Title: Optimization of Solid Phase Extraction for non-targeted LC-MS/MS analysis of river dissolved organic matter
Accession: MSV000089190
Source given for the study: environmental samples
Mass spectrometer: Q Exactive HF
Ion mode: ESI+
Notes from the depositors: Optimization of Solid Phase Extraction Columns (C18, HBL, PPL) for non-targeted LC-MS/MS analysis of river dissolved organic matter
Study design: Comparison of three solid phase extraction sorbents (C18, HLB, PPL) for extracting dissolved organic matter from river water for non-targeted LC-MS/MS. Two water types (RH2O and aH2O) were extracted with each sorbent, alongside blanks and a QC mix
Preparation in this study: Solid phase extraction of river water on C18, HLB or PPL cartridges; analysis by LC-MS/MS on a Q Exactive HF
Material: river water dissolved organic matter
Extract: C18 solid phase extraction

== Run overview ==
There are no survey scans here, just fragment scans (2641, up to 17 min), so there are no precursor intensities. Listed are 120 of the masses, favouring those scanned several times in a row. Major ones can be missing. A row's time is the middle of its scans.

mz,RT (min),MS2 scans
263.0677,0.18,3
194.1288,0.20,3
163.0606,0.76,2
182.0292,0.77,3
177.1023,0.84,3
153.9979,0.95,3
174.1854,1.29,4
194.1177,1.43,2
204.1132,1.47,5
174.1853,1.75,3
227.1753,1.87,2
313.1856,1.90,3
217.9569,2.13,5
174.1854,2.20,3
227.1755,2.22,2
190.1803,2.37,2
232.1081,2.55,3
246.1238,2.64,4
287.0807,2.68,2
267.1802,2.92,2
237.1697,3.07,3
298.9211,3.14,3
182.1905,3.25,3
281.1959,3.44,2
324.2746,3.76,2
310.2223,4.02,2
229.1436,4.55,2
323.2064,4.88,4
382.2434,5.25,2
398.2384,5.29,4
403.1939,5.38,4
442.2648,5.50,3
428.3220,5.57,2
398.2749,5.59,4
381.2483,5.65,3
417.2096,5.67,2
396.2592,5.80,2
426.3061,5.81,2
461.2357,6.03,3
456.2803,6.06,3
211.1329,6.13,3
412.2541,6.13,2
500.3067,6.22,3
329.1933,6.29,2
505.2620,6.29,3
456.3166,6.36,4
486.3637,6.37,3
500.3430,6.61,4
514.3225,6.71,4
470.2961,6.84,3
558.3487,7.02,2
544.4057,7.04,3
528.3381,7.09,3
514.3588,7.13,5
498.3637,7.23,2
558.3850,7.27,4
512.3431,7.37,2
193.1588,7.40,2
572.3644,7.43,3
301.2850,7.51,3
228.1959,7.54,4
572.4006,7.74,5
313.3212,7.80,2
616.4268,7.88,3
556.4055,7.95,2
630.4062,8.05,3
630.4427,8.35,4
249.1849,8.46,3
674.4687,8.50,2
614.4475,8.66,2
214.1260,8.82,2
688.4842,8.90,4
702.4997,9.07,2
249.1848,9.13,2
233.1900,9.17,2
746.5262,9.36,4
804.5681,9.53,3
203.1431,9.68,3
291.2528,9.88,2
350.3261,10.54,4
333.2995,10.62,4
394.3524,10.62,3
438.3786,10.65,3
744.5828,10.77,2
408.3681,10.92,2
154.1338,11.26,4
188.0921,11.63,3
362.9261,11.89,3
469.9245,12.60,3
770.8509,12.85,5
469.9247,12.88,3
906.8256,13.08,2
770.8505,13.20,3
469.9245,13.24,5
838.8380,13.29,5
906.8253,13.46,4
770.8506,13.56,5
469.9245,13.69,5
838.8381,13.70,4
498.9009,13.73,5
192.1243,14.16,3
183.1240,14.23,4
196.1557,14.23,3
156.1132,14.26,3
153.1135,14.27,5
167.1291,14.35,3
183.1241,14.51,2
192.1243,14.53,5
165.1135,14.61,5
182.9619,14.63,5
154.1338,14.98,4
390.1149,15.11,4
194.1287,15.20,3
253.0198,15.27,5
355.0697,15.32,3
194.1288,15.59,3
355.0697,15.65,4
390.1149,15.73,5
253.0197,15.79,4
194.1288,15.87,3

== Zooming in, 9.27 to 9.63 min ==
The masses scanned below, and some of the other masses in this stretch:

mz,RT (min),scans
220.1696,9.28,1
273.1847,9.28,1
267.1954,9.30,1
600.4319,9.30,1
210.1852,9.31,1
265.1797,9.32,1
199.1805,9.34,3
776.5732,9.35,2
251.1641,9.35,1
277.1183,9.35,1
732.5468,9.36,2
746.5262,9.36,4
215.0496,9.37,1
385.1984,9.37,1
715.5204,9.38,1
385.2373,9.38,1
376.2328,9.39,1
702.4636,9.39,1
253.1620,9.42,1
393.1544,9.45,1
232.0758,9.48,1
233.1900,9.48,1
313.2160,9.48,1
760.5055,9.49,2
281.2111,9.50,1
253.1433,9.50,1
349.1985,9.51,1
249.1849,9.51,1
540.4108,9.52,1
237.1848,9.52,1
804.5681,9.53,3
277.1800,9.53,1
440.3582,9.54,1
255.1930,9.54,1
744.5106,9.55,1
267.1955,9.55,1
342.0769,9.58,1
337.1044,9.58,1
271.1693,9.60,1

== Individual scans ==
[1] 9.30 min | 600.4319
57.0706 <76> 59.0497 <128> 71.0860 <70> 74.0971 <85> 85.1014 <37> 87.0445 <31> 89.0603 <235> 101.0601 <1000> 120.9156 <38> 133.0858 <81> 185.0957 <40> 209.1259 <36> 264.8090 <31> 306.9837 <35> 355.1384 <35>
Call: Candidate ion formulas, none certain: C29H62NO11+, score 0.68. Assuming C29H62NO11+: fragments: 133.0858 C6H13O3+, 101.0601 C5H9O2+, 89.0603 C4H9O2+, 71.0860 C5H11+, 59.0497 C3H7O+, 57.0706 C4H9+. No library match.

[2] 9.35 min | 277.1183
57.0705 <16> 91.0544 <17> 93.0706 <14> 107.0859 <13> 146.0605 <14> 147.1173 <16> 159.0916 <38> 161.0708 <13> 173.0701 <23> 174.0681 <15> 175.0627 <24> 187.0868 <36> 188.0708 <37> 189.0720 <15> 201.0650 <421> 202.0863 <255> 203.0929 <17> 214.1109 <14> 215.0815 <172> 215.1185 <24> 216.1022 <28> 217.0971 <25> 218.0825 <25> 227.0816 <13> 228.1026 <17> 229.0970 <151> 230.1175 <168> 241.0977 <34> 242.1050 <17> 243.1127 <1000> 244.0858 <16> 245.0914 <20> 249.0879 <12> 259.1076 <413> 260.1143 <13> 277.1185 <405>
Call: C14H17N2O4+; most likely C14H16N2O4 as [M+H]+. No structure assigned.

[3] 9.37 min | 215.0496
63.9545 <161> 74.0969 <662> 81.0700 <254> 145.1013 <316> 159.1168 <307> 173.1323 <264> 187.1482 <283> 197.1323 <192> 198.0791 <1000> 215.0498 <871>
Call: By mass alone: 81.0700 C6H9+. No confident formula. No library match.

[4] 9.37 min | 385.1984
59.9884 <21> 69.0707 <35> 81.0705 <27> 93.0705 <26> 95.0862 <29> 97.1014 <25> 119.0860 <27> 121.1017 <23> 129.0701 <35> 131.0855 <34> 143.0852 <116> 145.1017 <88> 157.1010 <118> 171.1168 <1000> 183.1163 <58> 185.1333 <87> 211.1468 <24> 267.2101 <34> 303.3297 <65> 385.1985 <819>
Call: Best ion formula, uncertain: C21H30NaO5+. (p = 0.58).
Peak formulas, by exact mass:
- 143.0852 C11H11+
- 145.1017 C11H13+
- 157.1010 C12H13+
- 171.1168 C13H15+
- 183.1163 C14H15+
- 185.1333 C14H17+
- 385.1985 C21H30NaO5+ precursor

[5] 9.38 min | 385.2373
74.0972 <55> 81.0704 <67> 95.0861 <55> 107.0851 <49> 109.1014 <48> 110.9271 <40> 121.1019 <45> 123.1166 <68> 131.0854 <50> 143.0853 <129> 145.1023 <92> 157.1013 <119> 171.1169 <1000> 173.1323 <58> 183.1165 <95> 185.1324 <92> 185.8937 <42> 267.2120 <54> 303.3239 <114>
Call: C24H33O4+; most likely C24H32O4 as [M+H]+. No structure assigned. (p = 0.74). Class: Prenol lipids.
Chance of each structure:
- 0.09 Abiesadine i, CC(C)(O)c1ccc2c(c1)CCC1C(C)(COC(=O)CCC(=O)O)CCCC21C as [M+H-H2O]+
- 0.03 C=C(C)c1ccc2c(c1)CCC1C(C)(COC(=O)CCC(=O)O)CCCC21C as [M+H]+ (in silico)
- 0.88 none of these
Peak formulas, by exact mass:
- 81.0704 C6H9+
- 95.0861 C7H11+
- 107.0851 C8H11+
- 109.1014 C8H13+
- 121.1019 C9H13+
- 123.1166 C9H15+
- 131.0854 C10H11+
- 143.0853 C11H11+
- 145.1023 C11H13+
- 157.1013 C12H13+
- 171.1169 C13H15+
- 173.1323 C13H17+
- 183.1165 C14H15+
- 185.1324 C14H17+
- 267.2120 C20H27+

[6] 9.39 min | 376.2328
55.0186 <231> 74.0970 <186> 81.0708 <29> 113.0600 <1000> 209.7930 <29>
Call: Best ion formula, uncertain: C18H34NO7+. (p = 0.73).
Peak formulas, by exact mass:
- 55.0186 C3H3O+
- 74.0970 C4H12N+
- 113.0600 C6H9O2+

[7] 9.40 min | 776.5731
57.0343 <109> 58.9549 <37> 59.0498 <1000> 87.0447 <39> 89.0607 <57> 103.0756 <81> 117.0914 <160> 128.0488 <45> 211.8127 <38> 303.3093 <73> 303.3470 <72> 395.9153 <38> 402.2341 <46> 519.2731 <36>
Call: By mass alone: 117.0914 C6H13O2+, 103.0756 C5H11O2+. No confident formula. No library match.

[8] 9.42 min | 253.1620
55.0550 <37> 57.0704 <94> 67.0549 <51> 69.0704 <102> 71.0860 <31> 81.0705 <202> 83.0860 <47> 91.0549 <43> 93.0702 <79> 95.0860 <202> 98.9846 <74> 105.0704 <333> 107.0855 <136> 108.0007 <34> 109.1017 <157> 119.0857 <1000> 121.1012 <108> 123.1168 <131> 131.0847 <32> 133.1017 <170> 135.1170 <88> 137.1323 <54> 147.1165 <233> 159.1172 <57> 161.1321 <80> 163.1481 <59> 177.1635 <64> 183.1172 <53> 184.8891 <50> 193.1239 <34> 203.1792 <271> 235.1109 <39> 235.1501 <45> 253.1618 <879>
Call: Candidate ion formulas, none certain: C15H25OS+, score 0.66. Assuming C15H25OS+: fragments: 203.1792 C15H23+, 177.1635 C13H21+, 163.1481 C12H19+, 161.1321 C12H17+, 159.1172 C12H15+, 147.1165 C11H15+, 137.1323 C10H17+, 135.1170 C10H15+, 133.1017 C10H13+, 123.1168 C9H15+, 121.1012 C9H13+, 119.0857 C9H11+, 109.1017 C8H13+, 107.0855 C8H11+, 105.0704 C8H9+, 95.0860 C7H11+, 93.0702 C7H9+, 91.0549 C7H7+, 83.0860 C6H11+, 81.0705 C6H9+, 69.0704 C5H9+, 67.0549 C5H7+, 57.0704 C4H9+. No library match.

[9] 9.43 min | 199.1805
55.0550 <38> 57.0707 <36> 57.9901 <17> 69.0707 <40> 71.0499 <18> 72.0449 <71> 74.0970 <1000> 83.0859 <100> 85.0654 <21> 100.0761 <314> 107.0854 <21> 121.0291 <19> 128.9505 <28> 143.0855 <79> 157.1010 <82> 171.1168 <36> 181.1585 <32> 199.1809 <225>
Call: C11H23N2O+; most likely C11H22N2O as [M+H]+. No structure assigned. (p = 0.94). Class: Organic carbonic acids and derivatives.
Chance of each structure for C11H22N2O [M+H]+:
- 0.20 3-cyclohexyl-1,1-diethylurea, CCN(CC)C(=O)NC1CCCCC1
- 0.80 none of these
Peak formulas, by exact mass:
- 72.0449 C3H6NO+
- 74.0970 C4H12N+
- 83.0859 C6H11+
- 100.0761 C5H10NO+ loss of C6H13N
- 199.1809 C11H23N2O+ precursor

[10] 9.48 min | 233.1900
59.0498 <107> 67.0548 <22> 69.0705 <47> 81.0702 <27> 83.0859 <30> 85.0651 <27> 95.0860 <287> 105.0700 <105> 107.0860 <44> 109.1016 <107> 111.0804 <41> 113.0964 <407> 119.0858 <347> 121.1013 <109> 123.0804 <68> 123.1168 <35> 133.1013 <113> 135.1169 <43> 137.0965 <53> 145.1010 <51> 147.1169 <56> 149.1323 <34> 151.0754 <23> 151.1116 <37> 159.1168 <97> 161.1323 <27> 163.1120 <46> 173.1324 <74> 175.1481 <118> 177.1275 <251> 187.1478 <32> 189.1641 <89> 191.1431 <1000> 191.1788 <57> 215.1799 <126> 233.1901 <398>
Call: The ion is C16H25O+. (p = 1.00).
Peak formulas, by exact mass:
- 59.0498 C3H7O+
- 69.0705 C5H9+
- 95.0860 C7H11+
- 105.0700 C8H9+
- 107.0860 C8H11+
- 109.1016 C8H13+
- 111.0804 C7H11O+
- 113.0964 C7H13O+
- 119.0858 C9H11+
- 121.1013 C9H13+
- 123.0804 C8H11O+
- 133.1013 C10H13+
- 135.1169 C10H15+ loss of C6H10O
- 137.0965 C9H13O+ loss of C7H12
- 145.1010 C11H13+ loss of C5H12O
- 147.1169 C11H15+ loss of C5H10O
- 159.1168 C12H15+ loss of C4H10O
- 163.1120 C11H15O+ loss of C5H10
- 173.1324 C13H17+ loss of C3H8O
- 175.1481 C13H19+ loss of C3H6O
- 177.1275 C12H17O+ loss of C4H8
- 189.1641 C14H21+ loss of C2H4O
- 191.1431 C13H19O+ loss of C3H6
- 191.1788 C14H23+ loss of C2H2O
- 215.1799 C16H23+ loss of H2O
- 233.1901 C16H25O+ precursor

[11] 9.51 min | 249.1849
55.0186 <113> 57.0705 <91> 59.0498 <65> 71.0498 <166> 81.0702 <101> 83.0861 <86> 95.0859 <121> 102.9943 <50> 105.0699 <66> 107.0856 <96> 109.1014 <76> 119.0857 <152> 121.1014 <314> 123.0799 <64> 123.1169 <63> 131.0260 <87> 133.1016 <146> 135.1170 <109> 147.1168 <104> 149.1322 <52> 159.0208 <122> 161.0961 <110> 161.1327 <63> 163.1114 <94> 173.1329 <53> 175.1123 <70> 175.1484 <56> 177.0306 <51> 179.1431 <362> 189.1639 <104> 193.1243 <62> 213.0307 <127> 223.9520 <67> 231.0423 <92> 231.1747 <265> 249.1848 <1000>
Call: The ion is C16H25O2+. (p = 1.00).
Peak formulas, by exact mass:
- 55.0186 C3H3O+
- 57.0705 C4H9+
- 59.0498 C3H7O+
- 71.0498 C4H7O+
- 81.0702 C6H9+
- 83.0861 C6H11+
- 95.0859 C7H11+
- 105.0699 C8H9+
- 107.0856 C8H11+
- 109.1014 C8H13+
- 119.0857 C9H11+
- 121.1014 C9H13+
- 123.0799 C8H11O+
- 123.1169 C9H15+
- 133.1016 C10H13+
- 135.1170 C10H15+
- 147.1168 C11H15+
- 149.1322 C11H17+
- 161.0961 C11H13O+ loss of C5H12O
- 161.1327 C12H17+ loss of C4H8O2
- 163.1114 C11H15O+ loss of C5H10O
- 173.1329 C13H17+ loss of C3H8O2
- 175.1123 C12H15O+ loss of C4H10O
- 175.1484 C13H19+ loss of C3H6O2
- 179.1431 C12H19O+ loss of C4H6O
- 189.1639 C14H21+ loss of C2H4O2
- 231.1747 C16H23O+ loss of H2O
- 249.1848 C16H25O2+ precursor

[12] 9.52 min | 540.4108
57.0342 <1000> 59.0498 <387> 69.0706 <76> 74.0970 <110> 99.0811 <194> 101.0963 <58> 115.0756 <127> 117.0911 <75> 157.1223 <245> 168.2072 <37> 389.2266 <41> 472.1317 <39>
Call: C27H58NO9+; most likely C27H54O9 as [M+NH4]+. No structure assigned. (p = 0.87). Class: Organooxygen compounds.
Chance of each structure for C27H54O9 [M+NH4]+:
- 0.19 C=CCOCC(C)OCC(C)OCC(C)OCC(C)OCC(C)OCC(C)OCC(C)OCC(C)O (in silico)
- 0.03 C=CCOC(C)COC(C)COC(C)COC(C)COC(C)COC(C)COC(C)COC(C)CO (in silico)
- 0.78 none of these
Peak formulas, by exact mass:
- 57.0342 C3H5O+
- 59.0498 C3H7O+
- 69.0706 C5H9+
- 99.0811 C6H11O+
- 101.0963 C6H13O+
- 115.0756 C6H11O2+
- 117.0911 C6H13O2+
- 157.1223 C9H17O2+

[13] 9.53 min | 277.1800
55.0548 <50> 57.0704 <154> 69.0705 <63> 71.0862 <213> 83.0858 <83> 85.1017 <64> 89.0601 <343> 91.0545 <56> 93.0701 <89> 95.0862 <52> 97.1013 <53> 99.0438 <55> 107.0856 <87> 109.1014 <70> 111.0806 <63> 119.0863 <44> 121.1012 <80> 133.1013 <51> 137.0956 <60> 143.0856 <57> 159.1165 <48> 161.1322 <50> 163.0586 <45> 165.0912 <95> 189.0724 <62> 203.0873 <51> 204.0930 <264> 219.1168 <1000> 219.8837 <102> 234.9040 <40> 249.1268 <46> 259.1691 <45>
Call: Best ion formula, uncertain: C17H25O3+. Much of the strong signal is not assigned to this ion.

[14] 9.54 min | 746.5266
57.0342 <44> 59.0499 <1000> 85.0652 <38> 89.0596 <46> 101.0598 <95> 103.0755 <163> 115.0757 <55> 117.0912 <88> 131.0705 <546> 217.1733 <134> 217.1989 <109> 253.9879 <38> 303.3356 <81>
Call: C36H76NO14+; most likely C36H72O14 as [M+NH4]+. No structure assigned. (p = 0.91). Class: Organooxygen compounds.
Chance of each structure for C36H72O14 [M+NH4]+:
- 0.15 CC(O)COC(C)COC(C)COC(C)COC(C)COC(C)COC(C)COC(C)COC(C)COC(C)COC(C)COCCC(=O)O
- 0.85 none of these
Peak formulas, by exact mass:
- 57.0342 C3H5O+
- 59.0499 C3H7O+
- 89.0596 C4H9O2+
- 101.0598 C5H9O2+
- 103.0755 C5H11O2+
- 115.0757 C6H11O2+
- 117.0912 C6H13O2+
- 131.0705 C6H11O3+

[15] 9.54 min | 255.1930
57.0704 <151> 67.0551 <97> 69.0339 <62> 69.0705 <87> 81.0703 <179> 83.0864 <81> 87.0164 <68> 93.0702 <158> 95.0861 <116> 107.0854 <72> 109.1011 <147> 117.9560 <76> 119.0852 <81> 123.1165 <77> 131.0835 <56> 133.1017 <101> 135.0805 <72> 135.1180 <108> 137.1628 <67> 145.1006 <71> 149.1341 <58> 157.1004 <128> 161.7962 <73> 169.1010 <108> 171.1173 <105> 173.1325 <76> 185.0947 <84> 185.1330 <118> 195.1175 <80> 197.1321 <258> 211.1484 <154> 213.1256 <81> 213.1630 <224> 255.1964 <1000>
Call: No confident formula. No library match.

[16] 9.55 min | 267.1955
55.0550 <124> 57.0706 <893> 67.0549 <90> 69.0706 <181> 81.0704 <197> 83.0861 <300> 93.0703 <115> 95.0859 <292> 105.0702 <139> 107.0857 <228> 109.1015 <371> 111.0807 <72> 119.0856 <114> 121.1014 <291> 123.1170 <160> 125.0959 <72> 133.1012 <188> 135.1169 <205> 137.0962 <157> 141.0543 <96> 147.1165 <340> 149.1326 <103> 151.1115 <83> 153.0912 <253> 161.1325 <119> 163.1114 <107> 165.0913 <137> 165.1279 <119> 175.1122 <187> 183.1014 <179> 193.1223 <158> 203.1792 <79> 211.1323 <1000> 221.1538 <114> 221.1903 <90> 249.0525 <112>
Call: Mass differences fit C2H6O to 221.1538, C4H8 to 211.1323. By mass alone: 165.1279 C11H17O+, 165.0913 C10H13O2+, 163.1114 C11H15O+, 161.1325 C12H17+, 153.0912 C9H13O2+, 151.1115 C10H15O+, 149.1326 C11H17+, 147.1165 C11H15+, 137.0962 C9H13O+, 135.1169 C10H15+, 133.1012 C10H13+, 125.0959 C8H13O+, 123.1170 C9H15+, 121.1014 C9H13+, 119.0856 C9H11+, 111.0807 C7H11O+, 109.1015 C8H13+, 107.0857 C8H11+, 105.0702 C8H9+, 95.0859 C7H11+, 93.0703 C7H9+, 81.0704 C6H9+. No confident formula. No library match.

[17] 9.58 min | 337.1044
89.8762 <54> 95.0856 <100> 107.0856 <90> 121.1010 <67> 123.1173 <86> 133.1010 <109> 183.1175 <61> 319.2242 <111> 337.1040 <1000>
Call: The ion is C18H18NaO5+. Another ion of the same compound would help confirm this. (p = 0.97).
Peak formulas, by exact mass:
- 95.0856 C7H11+
- 107.0856 C8H11+
- 121.1010 C9H13+
- 133.1010 C10H13+
- 183.1175 C14H15+
- 337.1040 C18H18NaO5+ precursor

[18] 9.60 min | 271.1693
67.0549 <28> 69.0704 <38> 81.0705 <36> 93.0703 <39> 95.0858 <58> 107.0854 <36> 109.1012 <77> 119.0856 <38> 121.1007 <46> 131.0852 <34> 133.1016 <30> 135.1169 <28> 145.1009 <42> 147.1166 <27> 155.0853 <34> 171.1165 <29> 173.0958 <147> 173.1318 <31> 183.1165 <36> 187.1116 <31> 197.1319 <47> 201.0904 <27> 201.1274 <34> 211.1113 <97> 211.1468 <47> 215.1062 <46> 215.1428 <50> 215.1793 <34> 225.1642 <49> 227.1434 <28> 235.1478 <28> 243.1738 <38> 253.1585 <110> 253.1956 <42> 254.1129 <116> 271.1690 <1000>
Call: The ion is C18H23O2+. A better scan would help confirm this. (p = 0.97).
Peak formulas, by exact mass:
- 67.0549 C5H7+
- 69.0704 C5H9+
- 81.0705 C6H9+
- 93.0703 C7H9+
- 95.0858 C7H11+
- 107.0854 C8H11+
- 109.1012 C8H13+
- 119.0856 C9H11+
- 121.1007 C9H13+
- 131.0852 C10H11+
- 133.1016 C10H13+
- 135.1169 C10H15+
- 145.1009 C11H13+
- 147.1166 C11H15+
- 155.0853 C12H11+
- 171.1165 C13H15+
- 173.0958 C12H13O+ loss of C6H10O
- 173.1318 C13H17+ loss of C5H6O2
- 183.1165 C14H15+ loss of C4H8O2
- 187.1116 C13H15O+ loss of C5H8O
- 197.1319 C15H17+ loss of C3H6O2
- 201.0904 C13H13O2+ loss of C5H10
- 201.1274 C14H17O+ loss of C4H6O
- 211.1113 C15H15O+ loss of C3H8O
- 215.1062 C14H15O2+ loss of C4H8
- 215.1428 C15H19O+ loss of C3H4O
- 215.1793 C16H23+ loss of C2O2
- 225.1642 C17H21+ loss of CH2O2
- 227.1434 C16H19O+ loss of C2H4O
- 235.1478 C18H19+ loss of 2 H2O
- 243.1738 C17H23O+ loss of CO
- 253.1585 C18H21O+ loss of H2O
- 271.1690 C18H23O2+ precursor

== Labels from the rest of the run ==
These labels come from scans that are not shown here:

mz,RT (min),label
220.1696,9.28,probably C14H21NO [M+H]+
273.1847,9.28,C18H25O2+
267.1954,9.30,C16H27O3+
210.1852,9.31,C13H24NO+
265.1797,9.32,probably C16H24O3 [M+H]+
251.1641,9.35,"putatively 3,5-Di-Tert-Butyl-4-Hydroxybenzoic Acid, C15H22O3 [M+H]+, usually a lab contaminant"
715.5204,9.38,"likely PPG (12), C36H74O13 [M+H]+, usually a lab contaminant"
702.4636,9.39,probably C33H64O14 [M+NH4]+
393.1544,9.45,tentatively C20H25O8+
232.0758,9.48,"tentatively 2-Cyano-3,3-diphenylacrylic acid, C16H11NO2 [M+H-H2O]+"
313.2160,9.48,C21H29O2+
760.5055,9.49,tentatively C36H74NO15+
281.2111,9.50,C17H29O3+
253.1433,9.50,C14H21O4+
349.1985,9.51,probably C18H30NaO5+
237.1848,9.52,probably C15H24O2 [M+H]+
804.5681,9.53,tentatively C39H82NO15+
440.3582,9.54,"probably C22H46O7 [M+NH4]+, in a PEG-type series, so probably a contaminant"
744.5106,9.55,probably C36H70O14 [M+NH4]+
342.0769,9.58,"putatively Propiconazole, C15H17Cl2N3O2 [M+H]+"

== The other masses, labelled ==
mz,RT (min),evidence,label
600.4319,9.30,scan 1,not assigned
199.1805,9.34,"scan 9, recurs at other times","probably C11H22N2O [M+H]+ (perhaps background, or a peak's tail)"
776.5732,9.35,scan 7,not assigned
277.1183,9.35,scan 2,probably C14H16N2O4 [M+H]+
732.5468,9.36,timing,"probably [M+NH4]+ of the molecule that gives 715.5204 (likely PPG (12)), usually a lab contaminant"
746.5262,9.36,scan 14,probably C36H72O14 [M+NH4]+
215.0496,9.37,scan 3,not assigned
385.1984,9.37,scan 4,tentatively C21H30NaO5+
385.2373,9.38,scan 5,probably C24H32O4 [M+H]+
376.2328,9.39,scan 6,tentatively C18H34NO7+
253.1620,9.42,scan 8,not assigned
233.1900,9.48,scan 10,C16H25O+
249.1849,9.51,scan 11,C16H25O2+
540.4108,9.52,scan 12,probably C27H54O9 [M+NH4]+
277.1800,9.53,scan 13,tentatively C17H25O3+ (the spectrum may be mixed)
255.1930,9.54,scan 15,not assigned
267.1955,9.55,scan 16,not assigned
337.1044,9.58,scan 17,probably C18H18NaO5+
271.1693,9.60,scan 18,probably C18H23O2+

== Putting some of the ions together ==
- At 9.38 min, 2 masses probably come from one molecule, likely PPG (12) (C36H74O13), usually a lab contaminant: 715.5204 [M+H]+ and 732.5468 [M+NH4]+.